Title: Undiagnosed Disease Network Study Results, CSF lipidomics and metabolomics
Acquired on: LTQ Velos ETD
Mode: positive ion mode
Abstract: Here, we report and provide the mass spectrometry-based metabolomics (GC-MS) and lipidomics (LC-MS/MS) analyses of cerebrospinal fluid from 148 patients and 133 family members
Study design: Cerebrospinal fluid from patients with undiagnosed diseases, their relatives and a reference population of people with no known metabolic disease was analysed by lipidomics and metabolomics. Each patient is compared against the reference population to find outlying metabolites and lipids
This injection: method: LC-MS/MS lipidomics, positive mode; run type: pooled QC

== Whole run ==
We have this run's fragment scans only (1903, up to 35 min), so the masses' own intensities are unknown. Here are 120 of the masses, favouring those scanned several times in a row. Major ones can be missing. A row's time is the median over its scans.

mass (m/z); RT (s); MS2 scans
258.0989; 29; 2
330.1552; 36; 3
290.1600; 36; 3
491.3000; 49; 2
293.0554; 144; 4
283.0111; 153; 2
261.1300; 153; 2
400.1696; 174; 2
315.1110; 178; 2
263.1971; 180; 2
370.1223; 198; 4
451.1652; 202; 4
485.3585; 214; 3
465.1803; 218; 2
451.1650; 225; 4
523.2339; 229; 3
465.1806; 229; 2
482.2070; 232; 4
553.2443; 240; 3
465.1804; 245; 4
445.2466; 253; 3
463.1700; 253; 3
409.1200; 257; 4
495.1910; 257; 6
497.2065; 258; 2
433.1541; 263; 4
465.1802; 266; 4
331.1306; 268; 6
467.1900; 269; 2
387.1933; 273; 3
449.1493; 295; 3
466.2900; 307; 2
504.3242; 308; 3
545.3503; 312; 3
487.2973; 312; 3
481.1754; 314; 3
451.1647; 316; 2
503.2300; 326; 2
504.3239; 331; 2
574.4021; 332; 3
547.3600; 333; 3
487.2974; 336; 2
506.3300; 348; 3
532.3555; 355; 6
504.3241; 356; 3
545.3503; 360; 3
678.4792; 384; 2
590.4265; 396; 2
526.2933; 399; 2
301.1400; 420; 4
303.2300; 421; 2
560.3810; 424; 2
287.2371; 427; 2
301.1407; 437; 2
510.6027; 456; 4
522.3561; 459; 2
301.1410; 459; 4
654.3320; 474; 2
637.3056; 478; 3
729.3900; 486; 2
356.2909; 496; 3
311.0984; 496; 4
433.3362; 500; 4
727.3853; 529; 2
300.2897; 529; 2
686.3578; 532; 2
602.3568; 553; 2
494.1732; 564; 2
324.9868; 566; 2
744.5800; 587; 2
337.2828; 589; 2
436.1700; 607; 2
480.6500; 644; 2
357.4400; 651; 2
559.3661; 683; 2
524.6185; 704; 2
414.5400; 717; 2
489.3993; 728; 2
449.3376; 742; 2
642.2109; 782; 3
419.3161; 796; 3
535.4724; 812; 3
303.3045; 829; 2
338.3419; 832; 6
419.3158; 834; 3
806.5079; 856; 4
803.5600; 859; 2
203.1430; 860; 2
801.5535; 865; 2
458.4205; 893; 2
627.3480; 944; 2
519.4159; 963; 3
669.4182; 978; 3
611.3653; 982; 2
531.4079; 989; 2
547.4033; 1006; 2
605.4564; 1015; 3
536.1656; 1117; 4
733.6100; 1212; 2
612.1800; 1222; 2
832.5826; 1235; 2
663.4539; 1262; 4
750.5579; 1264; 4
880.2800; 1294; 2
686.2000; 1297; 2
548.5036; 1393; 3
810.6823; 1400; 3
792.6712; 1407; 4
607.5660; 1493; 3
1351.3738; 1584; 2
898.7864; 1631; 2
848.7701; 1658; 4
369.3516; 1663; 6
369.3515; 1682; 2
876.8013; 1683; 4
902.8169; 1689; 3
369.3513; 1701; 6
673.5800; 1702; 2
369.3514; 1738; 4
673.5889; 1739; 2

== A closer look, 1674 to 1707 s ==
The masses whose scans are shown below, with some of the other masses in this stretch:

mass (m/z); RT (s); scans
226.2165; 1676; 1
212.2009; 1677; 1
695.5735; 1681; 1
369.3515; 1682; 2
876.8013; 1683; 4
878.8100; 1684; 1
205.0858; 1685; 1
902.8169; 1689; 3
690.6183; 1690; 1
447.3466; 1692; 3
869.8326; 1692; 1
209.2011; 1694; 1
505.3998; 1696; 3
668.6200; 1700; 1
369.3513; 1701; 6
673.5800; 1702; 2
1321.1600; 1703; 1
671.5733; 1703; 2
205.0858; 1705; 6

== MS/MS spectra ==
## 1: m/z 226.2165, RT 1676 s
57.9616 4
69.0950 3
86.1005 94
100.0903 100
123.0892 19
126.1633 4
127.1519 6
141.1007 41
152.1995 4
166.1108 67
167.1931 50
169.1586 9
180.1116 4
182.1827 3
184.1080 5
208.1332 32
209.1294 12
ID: Best ion formula, uncertain: C14H28NO+. This scan alone may not settle the call. Much of the strong signal is not assigned to this ion.

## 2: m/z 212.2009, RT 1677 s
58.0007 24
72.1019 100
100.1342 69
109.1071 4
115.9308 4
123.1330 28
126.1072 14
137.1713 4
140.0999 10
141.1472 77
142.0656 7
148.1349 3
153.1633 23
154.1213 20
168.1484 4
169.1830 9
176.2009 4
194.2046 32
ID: Best ion formula, uncertain: C13H26NO+. This scan alone may not settle the call. Much of the strong signal is not assigned to this ion.

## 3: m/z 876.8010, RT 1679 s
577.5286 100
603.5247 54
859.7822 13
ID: The ion is C55H106NO6+.

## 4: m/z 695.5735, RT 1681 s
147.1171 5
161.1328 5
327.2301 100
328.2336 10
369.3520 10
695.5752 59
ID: Probably CE 20:4, C47H76O2, as [M+Na]+.
Fragment ions: 147.1171 = C11H15+; 161.1328 = C12H17+; 327.2301 = C20H32NaO2+; 369.3520 = C27H45+; 695.5752 = C47H76NaO2+ precursor

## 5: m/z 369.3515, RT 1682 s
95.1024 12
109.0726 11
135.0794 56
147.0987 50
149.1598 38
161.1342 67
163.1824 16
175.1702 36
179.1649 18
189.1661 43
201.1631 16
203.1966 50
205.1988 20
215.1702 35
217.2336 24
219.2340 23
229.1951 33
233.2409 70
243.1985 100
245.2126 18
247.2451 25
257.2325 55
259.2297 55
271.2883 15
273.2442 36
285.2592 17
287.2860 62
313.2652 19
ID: Best ion formula, uncertain: C27H45+. This scan alone may not settle the call. Much of the strong signal is not assigned to this ion.

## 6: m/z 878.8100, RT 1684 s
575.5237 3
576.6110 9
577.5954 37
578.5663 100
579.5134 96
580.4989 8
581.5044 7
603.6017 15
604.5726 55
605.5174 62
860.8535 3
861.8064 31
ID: Best ion formula, uncertain: C55H106NO6+. The selected precursor is its M+2 isotope peak.

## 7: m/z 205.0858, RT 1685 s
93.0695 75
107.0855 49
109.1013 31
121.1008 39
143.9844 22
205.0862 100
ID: Best ion formula, uncertain: C12H13O3+.
Fragment ions: 93.0695 = C7H9+ (C5H4O3 lost); 107.0855 = C8H11+ (C4H2O3 lost); 121.1008 = C9H13+ (C3O3 lost); 205.0862 = C12H13O3+ precursor

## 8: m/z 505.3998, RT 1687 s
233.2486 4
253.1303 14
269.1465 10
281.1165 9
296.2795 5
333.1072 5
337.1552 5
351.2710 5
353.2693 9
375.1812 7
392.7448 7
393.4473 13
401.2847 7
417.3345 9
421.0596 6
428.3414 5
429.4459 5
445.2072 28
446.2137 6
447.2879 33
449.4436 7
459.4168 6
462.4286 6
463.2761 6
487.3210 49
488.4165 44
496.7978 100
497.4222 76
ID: The ion is C30H53N2O4+. This scan alone may not settle the call. Much of the strong signal is not assigned to this ion.

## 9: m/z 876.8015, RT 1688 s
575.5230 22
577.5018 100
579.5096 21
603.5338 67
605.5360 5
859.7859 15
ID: The ion is C55H106NO6+.

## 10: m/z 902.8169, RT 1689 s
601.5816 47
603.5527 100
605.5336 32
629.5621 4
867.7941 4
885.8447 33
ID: The ion is C57H108NO6+.

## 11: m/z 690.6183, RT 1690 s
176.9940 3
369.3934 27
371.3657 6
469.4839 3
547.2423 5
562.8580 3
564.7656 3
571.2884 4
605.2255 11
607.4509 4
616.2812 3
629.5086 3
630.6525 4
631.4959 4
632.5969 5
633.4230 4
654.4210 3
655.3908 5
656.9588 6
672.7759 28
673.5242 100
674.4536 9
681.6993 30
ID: Best ion formula, uncertain: C47H80NO2+. This scan alone may not settle the call. Much of the strong signal is not assigned to this ion.

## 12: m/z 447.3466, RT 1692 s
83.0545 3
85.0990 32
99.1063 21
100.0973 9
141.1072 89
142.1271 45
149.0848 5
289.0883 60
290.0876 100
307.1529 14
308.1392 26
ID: Best ion formula, uncertain: C28H47O4+. This scan alone may not settle the call. Much of the strong signal is not assigned to this ion.

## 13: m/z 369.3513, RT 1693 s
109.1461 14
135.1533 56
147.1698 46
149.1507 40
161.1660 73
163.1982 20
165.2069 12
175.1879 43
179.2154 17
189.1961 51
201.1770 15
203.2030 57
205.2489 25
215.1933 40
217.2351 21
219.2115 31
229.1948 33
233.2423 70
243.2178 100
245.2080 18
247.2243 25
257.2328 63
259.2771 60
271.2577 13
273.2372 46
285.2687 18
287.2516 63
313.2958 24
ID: Best ion formula, uncertain: C27H45+. This scan alone may not settle the call. Much of the strong signal is not assigned to this ion.

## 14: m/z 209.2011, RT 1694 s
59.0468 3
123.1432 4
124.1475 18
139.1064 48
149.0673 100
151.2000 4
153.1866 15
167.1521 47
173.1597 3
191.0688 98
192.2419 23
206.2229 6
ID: The ion is C13H25N2+. This scan alone may not settle the call. Much of the strong signal is not assigned to this ion.

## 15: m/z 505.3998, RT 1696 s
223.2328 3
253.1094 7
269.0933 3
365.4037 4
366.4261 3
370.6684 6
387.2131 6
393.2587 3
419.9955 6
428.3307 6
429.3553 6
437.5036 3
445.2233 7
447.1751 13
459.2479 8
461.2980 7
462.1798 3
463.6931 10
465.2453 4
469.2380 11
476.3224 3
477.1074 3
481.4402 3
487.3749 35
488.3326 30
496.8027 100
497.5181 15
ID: Best ion formula, uncertain: C30H53N2O4+. This scan alone may not settle the call. Much of the strong signal is not assigned to this ion.

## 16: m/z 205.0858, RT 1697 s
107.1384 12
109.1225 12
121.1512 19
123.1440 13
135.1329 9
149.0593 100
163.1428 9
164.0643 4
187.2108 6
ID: Best ion formula, uncertain: C12H13O3+.
Fragment ions: 149.0593 = C9H9O2+ (C3H4O lost)

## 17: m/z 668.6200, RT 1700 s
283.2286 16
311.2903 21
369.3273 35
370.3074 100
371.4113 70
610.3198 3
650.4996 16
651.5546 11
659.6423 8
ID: Best ion formula, uncertain: C41H82NO5+.

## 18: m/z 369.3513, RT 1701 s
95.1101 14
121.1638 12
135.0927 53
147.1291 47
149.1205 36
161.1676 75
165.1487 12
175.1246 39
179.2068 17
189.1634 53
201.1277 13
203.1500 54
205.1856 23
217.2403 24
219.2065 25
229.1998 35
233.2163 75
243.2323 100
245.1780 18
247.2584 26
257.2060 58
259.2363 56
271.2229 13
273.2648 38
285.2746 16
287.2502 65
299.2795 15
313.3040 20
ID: Best ion formula, uncertain: C27H45+. This scan alone may not settle the call. Much of the strong signal is not assigned to this ion.

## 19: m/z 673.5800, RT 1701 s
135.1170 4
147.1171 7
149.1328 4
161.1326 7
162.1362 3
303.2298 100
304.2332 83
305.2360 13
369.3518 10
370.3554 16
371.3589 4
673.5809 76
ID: Best ion formula, uncertain: C45H76NaO2+. The selected precursor is its M+2 isotope peak.

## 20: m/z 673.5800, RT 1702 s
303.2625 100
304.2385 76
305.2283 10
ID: Best ion formula, uncertain: C45H76NaO2+. The selected precursor is its M+2 isotope peak.

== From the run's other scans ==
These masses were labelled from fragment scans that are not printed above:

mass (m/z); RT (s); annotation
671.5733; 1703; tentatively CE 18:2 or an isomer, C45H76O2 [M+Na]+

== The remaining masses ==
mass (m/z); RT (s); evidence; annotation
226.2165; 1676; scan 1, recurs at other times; tentatively C14H28NO+ (the spectrum may be mixed) (perhaps background, or a peak's tail)
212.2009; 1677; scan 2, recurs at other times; tentatively C13H26NO+ (the spectrum may be mixed) (perhaps background, or a peak's tail)
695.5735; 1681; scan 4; likely CE 20:4, C47H76O2 [M+Na]+
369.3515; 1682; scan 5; tentatively C27H45+ (the spectrum may be mixed)
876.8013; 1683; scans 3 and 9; probably C55H106NO6+
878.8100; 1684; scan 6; perhaps an isotope peak of C55H106NO6+
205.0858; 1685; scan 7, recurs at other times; tentatively C12H13O3+ (perhaps background, or a peak's tail)
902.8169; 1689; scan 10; probably C57H108NO6+
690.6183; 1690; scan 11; tentatively C47H80NO2+ (the spectrum may be mixed)
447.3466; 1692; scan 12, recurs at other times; tentatively C28H47O4+ (the spectrum may be mixed) (perhaps background, or a peak's tail)
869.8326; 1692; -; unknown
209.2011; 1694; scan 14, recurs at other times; probably C13H25N2+ (the spectrum may be mixed) (perhaps background, or a peak's tail)
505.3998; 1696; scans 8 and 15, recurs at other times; probably C30H53N2O4+ (the spectrum may be mixed) (perhaps background, or a peak's tail)
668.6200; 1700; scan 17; tentatively C41H82NO5+
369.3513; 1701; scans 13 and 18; tentatively C27H45+ (the spectrum may be mixed)
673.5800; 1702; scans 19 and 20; perhaps an isotope peak of C45H76NaO2+
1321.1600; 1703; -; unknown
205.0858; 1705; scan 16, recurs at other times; tentatively C12H13O3+ (perhaps background, or a peak's tail)